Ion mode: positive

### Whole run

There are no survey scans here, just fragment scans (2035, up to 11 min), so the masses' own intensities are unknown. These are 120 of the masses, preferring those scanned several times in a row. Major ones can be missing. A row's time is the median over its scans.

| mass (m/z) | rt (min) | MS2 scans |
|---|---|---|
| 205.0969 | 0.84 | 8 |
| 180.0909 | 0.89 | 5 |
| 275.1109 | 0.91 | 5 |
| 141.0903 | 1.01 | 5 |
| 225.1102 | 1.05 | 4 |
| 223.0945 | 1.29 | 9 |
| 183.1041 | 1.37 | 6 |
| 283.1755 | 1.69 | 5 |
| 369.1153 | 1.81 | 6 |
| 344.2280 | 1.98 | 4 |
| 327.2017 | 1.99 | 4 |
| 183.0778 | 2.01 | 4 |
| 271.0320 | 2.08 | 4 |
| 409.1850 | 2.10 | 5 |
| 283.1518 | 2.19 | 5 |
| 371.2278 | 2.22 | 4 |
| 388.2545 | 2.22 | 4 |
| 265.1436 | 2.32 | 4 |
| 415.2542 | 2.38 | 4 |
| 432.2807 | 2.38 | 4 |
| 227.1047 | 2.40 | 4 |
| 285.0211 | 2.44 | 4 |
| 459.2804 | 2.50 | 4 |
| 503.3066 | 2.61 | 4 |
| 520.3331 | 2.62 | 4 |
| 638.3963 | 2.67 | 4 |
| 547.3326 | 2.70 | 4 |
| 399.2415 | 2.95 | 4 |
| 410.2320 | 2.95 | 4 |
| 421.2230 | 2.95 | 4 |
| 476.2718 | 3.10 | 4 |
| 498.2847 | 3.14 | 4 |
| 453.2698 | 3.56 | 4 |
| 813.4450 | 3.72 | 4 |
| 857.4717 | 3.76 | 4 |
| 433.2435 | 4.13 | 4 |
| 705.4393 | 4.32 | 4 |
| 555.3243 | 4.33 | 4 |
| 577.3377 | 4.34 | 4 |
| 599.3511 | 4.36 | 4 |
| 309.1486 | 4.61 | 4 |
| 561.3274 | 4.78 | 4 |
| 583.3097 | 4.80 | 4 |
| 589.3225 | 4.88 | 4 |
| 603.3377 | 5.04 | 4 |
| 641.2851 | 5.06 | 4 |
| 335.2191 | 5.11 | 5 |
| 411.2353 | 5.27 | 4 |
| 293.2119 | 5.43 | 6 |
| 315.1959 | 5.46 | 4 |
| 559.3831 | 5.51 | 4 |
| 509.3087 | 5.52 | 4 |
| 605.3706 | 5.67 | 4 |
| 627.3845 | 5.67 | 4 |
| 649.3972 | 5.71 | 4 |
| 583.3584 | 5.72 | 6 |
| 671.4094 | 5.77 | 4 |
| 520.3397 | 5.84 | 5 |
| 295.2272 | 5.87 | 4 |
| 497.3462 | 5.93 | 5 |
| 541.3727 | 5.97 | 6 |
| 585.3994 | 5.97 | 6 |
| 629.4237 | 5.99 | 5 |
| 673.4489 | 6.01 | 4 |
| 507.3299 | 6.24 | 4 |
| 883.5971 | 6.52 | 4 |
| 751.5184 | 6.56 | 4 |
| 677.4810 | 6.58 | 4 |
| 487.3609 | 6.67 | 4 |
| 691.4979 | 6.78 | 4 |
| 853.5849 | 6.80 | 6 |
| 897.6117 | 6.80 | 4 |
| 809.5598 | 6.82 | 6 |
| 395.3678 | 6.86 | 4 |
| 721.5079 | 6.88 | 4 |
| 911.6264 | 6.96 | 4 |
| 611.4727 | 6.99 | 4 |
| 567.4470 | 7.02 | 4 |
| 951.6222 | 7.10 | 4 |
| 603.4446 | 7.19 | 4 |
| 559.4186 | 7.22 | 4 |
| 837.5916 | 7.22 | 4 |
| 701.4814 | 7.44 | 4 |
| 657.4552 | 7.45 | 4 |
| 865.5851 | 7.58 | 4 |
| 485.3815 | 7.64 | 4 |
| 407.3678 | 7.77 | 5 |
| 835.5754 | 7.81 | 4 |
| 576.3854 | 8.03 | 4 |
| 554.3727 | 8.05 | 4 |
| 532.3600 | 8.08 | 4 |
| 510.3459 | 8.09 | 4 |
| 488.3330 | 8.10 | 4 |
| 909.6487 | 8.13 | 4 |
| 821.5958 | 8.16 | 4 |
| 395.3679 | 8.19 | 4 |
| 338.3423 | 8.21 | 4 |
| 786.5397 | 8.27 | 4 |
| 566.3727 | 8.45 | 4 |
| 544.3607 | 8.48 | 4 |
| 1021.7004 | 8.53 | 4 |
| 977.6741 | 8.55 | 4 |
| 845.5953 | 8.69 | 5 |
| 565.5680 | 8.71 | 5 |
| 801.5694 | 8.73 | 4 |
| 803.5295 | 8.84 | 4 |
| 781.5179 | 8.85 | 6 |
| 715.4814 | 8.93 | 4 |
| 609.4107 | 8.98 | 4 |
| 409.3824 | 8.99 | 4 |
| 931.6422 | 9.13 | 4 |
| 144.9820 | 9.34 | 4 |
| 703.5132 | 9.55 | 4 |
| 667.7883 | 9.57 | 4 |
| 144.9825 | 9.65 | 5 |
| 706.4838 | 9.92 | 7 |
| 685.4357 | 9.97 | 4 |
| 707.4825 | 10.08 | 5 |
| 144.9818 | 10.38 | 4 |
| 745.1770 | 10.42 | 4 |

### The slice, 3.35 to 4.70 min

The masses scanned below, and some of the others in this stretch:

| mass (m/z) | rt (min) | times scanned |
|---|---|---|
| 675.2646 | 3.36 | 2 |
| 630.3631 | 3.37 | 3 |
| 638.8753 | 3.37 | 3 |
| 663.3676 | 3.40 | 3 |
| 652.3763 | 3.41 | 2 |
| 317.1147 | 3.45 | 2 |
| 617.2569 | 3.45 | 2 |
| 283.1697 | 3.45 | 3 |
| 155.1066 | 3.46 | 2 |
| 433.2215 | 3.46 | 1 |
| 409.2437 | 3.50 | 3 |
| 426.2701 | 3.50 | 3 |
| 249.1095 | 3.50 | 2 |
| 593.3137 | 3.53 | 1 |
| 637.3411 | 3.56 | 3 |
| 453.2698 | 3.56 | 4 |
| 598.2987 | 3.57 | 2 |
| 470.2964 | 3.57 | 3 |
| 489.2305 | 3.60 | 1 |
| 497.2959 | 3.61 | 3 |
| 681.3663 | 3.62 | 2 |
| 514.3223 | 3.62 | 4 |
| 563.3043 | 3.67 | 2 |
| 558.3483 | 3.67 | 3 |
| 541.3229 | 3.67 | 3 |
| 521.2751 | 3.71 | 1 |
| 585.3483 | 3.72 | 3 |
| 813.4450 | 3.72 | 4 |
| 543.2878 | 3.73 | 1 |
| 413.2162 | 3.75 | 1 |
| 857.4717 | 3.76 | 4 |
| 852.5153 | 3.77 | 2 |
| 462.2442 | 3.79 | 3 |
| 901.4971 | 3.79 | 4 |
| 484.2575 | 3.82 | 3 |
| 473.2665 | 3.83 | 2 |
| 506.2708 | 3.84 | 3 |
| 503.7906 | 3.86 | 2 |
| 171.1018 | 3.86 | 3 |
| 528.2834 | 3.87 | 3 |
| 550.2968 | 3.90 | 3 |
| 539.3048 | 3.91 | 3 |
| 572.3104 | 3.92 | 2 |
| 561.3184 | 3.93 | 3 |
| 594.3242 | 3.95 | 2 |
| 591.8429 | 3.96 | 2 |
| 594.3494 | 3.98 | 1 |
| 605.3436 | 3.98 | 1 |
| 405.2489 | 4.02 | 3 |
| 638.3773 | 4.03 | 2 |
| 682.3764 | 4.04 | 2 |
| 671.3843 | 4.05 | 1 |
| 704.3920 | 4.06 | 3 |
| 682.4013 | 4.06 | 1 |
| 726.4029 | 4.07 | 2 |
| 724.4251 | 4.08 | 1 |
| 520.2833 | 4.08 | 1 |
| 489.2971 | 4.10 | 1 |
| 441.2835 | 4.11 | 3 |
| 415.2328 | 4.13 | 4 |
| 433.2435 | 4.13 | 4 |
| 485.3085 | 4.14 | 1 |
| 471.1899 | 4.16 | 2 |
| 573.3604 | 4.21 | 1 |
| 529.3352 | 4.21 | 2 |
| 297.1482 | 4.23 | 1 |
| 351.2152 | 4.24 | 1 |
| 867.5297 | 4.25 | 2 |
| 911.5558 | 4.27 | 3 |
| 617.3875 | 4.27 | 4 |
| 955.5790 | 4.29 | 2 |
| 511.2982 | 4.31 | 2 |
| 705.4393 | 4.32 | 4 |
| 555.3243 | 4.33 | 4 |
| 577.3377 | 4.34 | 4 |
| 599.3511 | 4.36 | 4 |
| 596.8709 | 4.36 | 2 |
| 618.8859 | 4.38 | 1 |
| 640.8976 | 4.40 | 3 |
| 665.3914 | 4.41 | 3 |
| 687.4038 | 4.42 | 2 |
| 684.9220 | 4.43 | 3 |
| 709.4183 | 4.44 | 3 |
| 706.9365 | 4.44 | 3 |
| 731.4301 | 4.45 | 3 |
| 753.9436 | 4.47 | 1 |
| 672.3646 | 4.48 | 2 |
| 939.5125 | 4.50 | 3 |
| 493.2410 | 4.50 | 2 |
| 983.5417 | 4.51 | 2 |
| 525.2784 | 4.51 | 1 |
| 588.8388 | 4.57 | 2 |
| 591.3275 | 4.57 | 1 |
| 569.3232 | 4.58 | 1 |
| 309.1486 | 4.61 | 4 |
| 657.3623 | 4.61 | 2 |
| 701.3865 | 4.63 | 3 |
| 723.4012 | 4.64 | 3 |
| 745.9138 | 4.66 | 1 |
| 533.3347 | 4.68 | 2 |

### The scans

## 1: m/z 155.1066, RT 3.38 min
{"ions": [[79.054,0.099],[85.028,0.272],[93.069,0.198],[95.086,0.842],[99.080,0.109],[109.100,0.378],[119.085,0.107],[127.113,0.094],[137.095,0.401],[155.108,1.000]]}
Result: C9H15O2+; most likely C9H14O2 as [M+H]+. No structure assigned. A better scan would help confirm this.
Annotated peaks:
155.108: precursor
119.085: C9H11+
109.100: C8H13+
99.080: C6H11O+
95.086: C7H11+
93.069: C7H9+
85.028: C4H5O2+
79.054: C6H7+
Structure candidates for C9H14O2 [M+H]+, most likely first:
Octahydrocoumarin, trans-(-)-, O=C1CCC2CCCCC2O1, p=0.30
5-pent-1-enyloxolan-2-one, CCCC=CC1CCC(=O)O1, p=0.16
5-(3-methylbut-1-enyl)oxolan-2-one, CC(C)C=CC1CCC(=O)O1, p=0.04
5-(2,2-dimethylcyclopropyl)oxolan-2-one, CC1(C)CC1C1CCC(=O)O1, p=0.03
something else, p=0.47

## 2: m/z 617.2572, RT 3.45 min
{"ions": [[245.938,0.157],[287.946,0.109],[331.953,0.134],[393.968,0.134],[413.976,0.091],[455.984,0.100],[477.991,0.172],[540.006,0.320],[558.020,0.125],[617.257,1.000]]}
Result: Ion formula probably C30H42NaO12+. A better scan would help confirm this. Some main peaks are unassigned, so the spectrum may be mixed.

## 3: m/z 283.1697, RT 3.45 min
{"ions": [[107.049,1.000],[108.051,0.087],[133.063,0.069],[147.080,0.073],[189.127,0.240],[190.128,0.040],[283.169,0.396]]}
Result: C19H23O2+; most likely C19H22O2 as [M+H]+. No structure assigned. A better scan would help confirm this.
Annotated peaks:
283.169: precursor
189.127: C13H17O+
147.080: C10H11O+
107.049: C7H7O+

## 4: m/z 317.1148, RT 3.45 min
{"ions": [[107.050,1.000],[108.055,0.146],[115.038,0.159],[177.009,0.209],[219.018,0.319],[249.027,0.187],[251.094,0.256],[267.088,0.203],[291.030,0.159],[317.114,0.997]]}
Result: Ion formula probably C19H18NaO3+. This ion alone may not settle the call.

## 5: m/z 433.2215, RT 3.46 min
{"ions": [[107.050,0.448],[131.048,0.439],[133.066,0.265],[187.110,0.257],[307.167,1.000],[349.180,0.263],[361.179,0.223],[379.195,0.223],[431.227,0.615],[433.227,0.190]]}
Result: Ion formula C24H33O7+; adduct and structure open. A better scan would help confirm this.

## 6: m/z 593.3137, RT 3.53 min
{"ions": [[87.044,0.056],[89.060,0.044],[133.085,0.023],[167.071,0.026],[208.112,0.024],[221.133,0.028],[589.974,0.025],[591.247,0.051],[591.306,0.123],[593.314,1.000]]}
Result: By mass alone: 167.071 C9H11O3+, 89.060 C4H9O2+, 87.044 C4H7O2+.

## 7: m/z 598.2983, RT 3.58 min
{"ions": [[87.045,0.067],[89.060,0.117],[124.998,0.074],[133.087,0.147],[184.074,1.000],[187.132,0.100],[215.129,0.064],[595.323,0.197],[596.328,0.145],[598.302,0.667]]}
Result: By mass alone: 89.060 C4H9O2+.

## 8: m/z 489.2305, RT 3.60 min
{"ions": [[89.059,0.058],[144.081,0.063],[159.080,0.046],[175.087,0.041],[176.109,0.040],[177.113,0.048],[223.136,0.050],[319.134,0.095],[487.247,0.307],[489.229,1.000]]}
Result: By mass alone: 144.081 C10H10N+, 89.059 C4H9O2+.

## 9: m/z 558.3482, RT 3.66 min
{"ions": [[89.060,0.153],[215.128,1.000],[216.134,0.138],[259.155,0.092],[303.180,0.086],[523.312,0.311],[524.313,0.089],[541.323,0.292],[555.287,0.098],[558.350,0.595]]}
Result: C25H52NO12+; most likely C25H48O12 as [M+NH4]+. No structure assigned.
Annotated peaks:
558.350: precursor
523.312: C25H47O11+
303.180: C15H27O6+
215.128: C11H19O4+
89.060: C4H9O2+
Structure candidates for C25H48O12 [M+NH4]+, most likely first:
O=C(O)CCCCCCCC(=O)OCCOCCOCCOCCOCCOCCOCCOCCO (in silico), p=0.15
O=C(CCCCCCCC(=O)OCCOCCOCCOCCO)OCCOCCOCCOCCO (in silico), p=0.06
something else, p=0.79

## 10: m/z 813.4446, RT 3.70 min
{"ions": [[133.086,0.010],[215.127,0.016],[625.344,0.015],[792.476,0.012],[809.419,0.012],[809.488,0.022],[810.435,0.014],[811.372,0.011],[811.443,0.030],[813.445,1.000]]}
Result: No annotation.

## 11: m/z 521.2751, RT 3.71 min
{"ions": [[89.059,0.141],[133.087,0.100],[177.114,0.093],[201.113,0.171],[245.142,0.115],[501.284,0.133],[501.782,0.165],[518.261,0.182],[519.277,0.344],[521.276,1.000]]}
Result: By mass alone: 89.059 C4H9O2+.

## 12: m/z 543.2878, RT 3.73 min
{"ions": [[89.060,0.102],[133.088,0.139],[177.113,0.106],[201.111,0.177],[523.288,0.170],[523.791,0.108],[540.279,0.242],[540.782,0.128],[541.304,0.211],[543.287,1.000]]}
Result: By mass alone: 89.060 C4H9O2+.

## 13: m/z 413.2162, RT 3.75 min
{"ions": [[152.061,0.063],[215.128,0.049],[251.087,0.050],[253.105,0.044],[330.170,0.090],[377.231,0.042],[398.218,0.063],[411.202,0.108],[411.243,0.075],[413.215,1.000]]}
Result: Ion formula probably C21H33O8+. A better scan would help confirm this.

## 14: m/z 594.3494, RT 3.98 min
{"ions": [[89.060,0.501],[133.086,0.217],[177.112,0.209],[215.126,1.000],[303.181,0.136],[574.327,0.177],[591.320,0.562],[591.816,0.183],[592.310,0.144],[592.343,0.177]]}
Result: By mass alone: 89.060 C4H9O2+.

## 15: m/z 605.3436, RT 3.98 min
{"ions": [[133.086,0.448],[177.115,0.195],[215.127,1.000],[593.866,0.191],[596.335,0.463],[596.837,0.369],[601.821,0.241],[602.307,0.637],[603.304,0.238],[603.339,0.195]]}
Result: No annotation.

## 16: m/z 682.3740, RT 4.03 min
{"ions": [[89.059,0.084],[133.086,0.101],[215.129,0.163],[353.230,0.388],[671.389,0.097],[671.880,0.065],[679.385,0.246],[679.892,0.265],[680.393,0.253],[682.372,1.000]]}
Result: By mass alone: 89.059 C4H9O2+.

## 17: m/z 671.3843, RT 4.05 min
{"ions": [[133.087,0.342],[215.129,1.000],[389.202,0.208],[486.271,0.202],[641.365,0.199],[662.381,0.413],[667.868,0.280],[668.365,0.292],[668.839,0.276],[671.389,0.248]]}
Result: No confident match or formula.

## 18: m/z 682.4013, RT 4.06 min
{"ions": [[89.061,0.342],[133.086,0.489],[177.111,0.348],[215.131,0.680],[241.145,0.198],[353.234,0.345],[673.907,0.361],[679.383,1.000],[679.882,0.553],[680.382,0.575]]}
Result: Ion formula probably C32H60NO14+.

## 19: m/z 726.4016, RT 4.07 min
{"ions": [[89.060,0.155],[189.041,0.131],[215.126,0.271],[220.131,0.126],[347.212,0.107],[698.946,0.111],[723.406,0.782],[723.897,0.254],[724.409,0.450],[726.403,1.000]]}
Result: By mass alone: 89.060 C4H9O2+.

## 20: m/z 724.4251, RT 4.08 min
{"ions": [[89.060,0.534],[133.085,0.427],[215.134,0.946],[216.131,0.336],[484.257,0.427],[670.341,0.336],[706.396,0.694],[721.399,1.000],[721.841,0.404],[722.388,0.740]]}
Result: By mass alone: 89.060 C4H9O2+.

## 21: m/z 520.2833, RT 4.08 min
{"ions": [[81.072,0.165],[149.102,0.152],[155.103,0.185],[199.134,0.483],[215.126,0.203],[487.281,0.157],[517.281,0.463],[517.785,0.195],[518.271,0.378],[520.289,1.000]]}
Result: Unknown.

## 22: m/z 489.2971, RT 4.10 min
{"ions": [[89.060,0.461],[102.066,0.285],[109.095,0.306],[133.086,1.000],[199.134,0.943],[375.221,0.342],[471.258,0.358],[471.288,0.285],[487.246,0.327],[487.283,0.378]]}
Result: By mass alone: 102.066 C3H8N3O+.

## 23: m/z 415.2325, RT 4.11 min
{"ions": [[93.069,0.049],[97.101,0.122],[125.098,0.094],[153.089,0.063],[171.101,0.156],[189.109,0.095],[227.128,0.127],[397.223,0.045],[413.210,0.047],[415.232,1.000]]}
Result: Ion formula probably C21H35O8+.

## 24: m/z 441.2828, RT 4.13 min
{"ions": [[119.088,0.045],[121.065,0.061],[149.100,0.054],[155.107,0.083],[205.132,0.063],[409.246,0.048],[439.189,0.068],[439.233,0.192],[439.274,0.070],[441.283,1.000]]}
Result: By mass alone: 121.065 C8H9O+.

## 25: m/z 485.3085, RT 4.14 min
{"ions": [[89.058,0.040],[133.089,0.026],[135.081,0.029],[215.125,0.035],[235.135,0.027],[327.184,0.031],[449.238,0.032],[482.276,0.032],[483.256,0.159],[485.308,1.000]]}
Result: No confident match or formula.

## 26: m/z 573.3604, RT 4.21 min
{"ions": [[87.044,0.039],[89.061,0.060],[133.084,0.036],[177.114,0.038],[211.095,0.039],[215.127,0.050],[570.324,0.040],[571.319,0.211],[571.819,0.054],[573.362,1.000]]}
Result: By mass alone: 87.044 C4H7O2+.

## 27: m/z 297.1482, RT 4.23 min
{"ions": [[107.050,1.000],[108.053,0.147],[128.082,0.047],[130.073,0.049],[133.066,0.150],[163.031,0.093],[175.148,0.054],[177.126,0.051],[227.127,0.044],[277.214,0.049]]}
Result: C19H21O3+; most likely C19H20O3 as [M+H]+. No structure assigned. A better scan would help confirm this.
Annotated peaks:
107.050: C7H7O+

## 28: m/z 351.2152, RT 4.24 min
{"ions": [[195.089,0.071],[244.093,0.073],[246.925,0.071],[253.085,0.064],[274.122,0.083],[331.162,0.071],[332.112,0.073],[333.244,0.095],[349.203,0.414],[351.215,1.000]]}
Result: Ion formula probably C20H31O5+. A better scan would help confirm this.

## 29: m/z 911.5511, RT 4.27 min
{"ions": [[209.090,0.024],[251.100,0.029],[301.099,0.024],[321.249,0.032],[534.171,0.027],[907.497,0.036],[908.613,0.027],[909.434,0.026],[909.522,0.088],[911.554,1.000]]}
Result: No annotation.

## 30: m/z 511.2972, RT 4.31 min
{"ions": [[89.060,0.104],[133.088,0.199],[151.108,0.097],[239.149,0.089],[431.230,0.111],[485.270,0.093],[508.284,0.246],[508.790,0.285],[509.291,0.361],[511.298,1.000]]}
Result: By mass alone: 151.108 C5H15N2O3+, 89.060 C4H9O2+.

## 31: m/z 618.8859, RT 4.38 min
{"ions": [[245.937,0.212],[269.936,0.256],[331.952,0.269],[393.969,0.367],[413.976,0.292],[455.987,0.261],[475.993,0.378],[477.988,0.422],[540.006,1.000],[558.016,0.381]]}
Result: Likely inorganic or metal-containing ion.

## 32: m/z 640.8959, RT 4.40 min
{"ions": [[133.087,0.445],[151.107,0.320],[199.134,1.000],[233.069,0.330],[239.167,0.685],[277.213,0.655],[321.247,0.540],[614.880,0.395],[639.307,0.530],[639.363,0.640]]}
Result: By mass alone: 151.107 C5H15N2O3+.

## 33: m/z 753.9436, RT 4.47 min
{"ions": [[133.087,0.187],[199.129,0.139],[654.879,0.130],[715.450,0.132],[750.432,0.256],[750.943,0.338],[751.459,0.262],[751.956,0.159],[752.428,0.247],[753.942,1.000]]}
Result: No confident match or formula.

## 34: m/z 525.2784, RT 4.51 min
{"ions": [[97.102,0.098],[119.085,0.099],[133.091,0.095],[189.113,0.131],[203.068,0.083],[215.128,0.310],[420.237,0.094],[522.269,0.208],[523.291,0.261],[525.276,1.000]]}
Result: By mass alone: 119.085 C9H11+.

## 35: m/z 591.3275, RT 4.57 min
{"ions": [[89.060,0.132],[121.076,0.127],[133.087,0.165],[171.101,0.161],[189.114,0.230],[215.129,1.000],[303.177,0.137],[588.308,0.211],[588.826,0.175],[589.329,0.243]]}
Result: By mass alone: 171.101 C9H15O3+, 121.076 C7H9N2+, 89.060 C4H9O2+.

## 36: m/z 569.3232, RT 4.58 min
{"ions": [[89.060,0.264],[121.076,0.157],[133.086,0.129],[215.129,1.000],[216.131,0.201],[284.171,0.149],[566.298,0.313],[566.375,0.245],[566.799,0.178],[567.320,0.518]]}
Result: By mass alone: 121.076 C7H9N2+, 89.060 C4H9O2+.

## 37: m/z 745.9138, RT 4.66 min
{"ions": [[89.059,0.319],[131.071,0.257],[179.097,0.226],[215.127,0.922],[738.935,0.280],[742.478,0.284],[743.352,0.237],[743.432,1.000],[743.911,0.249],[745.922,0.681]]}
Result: By mass alone: 89.059 C4H9O2+.

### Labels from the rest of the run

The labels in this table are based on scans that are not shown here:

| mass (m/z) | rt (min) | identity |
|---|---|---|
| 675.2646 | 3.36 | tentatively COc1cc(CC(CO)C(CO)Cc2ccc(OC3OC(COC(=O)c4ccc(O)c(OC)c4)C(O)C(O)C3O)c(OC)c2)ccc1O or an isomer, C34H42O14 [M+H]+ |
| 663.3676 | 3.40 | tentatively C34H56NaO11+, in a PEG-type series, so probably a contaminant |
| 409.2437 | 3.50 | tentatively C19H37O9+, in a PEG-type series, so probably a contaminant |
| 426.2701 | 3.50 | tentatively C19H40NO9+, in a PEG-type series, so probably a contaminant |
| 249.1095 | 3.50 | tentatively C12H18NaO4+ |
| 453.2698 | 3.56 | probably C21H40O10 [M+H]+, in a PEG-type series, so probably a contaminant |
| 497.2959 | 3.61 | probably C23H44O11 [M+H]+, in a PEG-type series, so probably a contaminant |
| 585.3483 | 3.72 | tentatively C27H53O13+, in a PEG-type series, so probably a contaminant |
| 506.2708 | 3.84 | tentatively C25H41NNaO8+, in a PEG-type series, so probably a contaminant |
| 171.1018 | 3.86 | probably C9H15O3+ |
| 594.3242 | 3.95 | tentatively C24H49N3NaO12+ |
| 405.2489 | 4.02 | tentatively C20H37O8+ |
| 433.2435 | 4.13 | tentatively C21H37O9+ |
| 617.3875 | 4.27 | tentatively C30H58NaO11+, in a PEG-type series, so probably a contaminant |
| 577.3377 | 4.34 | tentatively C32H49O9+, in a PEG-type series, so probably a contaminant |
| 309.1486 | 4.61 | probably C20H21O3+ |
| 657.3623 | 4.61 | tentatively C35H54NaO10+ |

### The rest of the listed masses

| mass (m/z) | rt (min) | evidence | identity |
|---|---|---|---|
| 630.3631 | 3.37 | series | likely a PEG-type polymer or detergent, in a series 44.026 Da apart in neutral mass |
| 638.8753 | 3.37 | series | likely a PEG-type polymer or detergent, in a series 44.026 Da apart in neutral mass |
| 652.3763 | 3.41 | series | likely a PEG-type polymer or detergent, in a series 44.026 Da apart in neutral mass |
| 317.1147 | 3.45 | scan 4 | tentatively C19H18NaO3+ |
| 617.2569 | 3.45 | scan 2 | tentatively C30H42NaO12+ (the spectrum may be mixed) |
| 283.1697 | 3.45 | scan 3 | probably C19H22O2 [M+H]+ |
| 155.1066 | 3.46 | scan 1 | probably C9H14O2 [M+H]+ |
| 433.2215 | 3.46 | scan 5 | probably C24H33O7+ |
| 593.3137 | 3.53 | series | likely a PEG-type polymer or detergent, in a series 44.026 Da apart in neutral mass |
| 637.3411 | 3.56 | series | likely a PEG-type polymer or detergent, in a series 44.026 Da apart in neutral mass |
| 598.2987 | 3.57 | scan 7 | unlabelled |
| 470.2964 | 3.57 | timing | probably [M+NH4]+ of the molecule that gives 453.2698 (C21H40O10), in a PEG-type series, so probably a contaminant |
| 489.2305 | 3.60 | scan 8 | unlabelled |
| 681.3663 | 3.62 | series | likely a PEG-type polymer or detergent, in a series 44.026 Da apart in neutral mass |
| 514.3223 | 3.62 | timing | probably [M+NH4]+ of the molecule that gives 497.2959 (C23H44O11), in a PEG-type series, so probably a contaminant |
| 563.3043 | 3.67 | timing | probably [M+Na]+ of the molecule that gives 558.3483 (C25H48O12), in a PEG-type series, so probably a contaminant |
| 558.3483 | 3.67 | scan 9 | probably C25H48O12 [M+NH4]+, in a PEG-type series, so probably a contaminant |
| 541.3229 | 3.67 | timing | probably [M+H]+ of the molecule that gives 558.3483 (C25H48O12), in a PEG-type series, so probably a contaminant |
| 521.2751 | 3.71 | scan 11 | unlabelled |
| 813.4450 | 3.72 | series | likely a PEG-type polymer or detergent, in a series 44.026 Da apart in neutral mass |
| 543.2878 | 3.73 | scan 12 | unlabelled |
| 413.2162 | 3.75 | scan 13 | tentatively C21H33O8+ |
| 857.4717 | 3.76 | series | likely a PEG-type polymer or detergent, in a series 44.026 Da apart in neutral mass |
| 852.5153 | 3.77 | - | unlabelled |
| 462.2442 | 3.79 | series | likely a PEG-type polymer or detergent, in a series 44.026 Da apart in neutral mass |
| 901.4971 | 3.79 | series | likely a PEG-type polymer or detergent, in a series 44.026 Da apart in neutral mass |
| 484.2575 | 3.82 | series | likely a PEG-type polymer or detergent, in a series 44.026 Da apart in neutral mass |
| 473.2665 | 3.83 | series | likely a PEG-type polymer or detergent, in a series 44.026 Da apart in neutral mass |
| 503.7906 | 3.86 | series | likely a PEG-type polymer or detergent, in a series 44.026 Da apart in neutral mass |
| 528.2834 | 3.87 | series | likely a PEG-type polymer or detergent, in a series 44.026 Da apart in neutral mass |
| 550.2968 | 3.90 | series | likely a PEG-type polymer or detergent, in a series 44.026 Da apart in neutral mass |
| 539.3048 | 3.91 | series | likely a PEG-type polymer or detergent, in a series 44.026 Da apart in neutral mass |
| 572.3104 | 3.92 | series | likely a PEG-type polymer or detergent, in a series 44.026 Da apart in neutral mass |
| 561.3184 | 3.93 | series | likely a PEG-type polymer or detergent, in a series 44.026 Da apart in neutral mass |
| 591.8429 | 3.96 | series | likely a PEG-type polymer or detergent, in a series 44.026 Da apart in neutral mass |
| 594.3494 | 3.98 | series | likely a PEG-type polymer or detergent, in a series 44.026 Da apart in neutral mass |
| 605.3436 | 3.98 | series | likely a PEG-type polymer or detergent, in a series 44.026 Da apart in neutral mass |
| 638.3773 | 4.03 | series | likely a PEG-type polymer or detergent, in a series 44.026 Da apart in neutral mass |
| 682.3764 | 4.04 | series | likely a PEG-type polymer or detergent, in a series 44.026 Da apart in neutral mass |
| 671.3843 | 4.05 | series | likely a PEG-type polymer or detergent, in a series 44.026 Da apart in neutral mass |
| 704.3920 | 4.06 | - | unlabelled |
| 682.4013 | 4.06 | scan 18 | tentatively C32H60NO14+, in a PEG-type series, so probably a contaminant |
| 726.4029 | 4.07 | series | likely a PEG-type polymer or detergent, in a series 44.026 Da apart in neutral mass |
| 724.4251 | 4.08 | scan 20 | unlabelled |
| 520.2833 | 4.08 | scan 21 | unlabelled |
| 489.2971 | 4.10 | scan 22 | unlabelled |
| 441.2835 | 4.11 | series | likely a PEG-type polymer or detergent, in a series 44.026 Da apart in neutral mass |
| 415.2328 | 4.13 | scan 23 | tentatively C21H35O8+ |
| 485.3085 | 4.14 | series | likely a PEG-type polymer or detergent, in a series 44.026 Da apart in neutral mass |
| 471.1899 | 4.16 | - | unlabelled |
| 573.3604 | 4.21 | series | likely a PEG-type polymer or detergent, in a series 44.026 Da apart in neutral mass |
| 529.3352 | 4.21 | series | likely a PEG-type polymer or detergent, in a series 44.026 Da apart in neutral mass |
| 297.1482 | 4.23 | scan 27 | probably C19H20O3 [M+H]+ |
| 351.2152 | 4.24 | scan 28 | tentatively C20H31O5+ |
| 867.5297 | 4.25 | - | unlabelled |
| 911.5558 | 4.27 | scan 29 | unlabelled |
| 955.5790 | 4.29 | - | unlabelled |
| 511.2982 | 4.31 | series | likely a PEG-type polymer or detergent, in a series 44.026 Da apart in neutral mass |
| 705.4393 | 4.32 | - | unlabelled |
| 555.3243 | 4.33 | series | likely a PEG-type polymer or detergent, in a series 44.026 Da apart in neutral mass |
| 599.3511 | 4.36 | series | likely a PEG-type polymer or detergent, in a series 44.026 Da apart in neutral mass |
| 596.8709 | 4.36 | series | likely a PEG-type polymer or detergent, in a series 44.026 Da apart in neutral mass |
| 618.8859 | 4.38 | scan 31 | probably an inorganic or metal-containing ion, in a PEG-type series, so probably a contaminant |
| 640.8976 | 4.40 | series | likely a PEG-type polymer or detergent, in a series 44.026 Da apart in neutral mass |
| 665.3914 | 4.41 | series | likely a PEG-type polymer or detergent, in a series 44.026 Da apart in neutral mass |
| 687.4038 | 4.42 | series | likely a PEG-type polymer or detergent, in a series 44.026 Da apart in neutral mass |
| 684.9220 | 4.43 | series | likely a PEG-type polymer or detergent, in a series 44.026 Da apart in neutral mass |
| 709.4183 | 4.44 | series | likely a PEG-type polymer or detergent, in a series 44.026 Da apart in neutral mass |
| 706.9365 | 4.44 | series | likely a PEG-type polymer or detergent, in a series 44.026 Da apart in neutral mass |
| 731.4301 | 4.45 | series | likely a PEG-type polymer or detergent, in a series 44.026 Da apart in neutral mass |
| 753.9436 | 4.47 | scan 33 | unlabelled |
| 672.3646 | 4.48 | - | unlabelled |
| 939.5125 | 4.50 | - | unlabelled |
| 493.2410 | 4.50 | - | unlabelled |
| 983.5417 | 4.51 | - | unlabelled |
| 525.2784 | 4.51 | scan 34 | unlabelled |
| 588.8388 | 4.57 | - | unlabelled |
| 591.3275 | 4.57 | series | likely a PEG-type polymer or detergent, in a series 44.026 Da apart in neutral mass |
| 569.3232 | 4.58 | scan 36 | unlabelled |
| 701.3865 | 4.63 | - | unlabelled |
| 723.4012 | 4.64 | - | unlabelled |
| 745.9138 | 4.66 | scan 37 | unlabelled |
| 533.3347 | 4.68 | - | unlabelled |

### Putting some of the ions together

- At 3.56 min, 2 masses probably come from one molecule, C21H40O10, in a PEG-type series, so probably a contaminant: 453.2698 [M+H]+ and 470.2964 [M+NH4]+.
- At 3.61 min, 2 masses probably come from one molecule, C23H44O11, in a PEG-type series, so probably a contaminant: 497.2959 [M+H]+ and 514.3223 [M+NH4]+.
- At 3.67 min, 3 masses probably come from one molecule, C25H48O12, in a PEG-type series, so probably a contaminant: 558.3483 [M+NH4]+, 541.3229 [M+H]+ and 563.3043 [M+Na]+.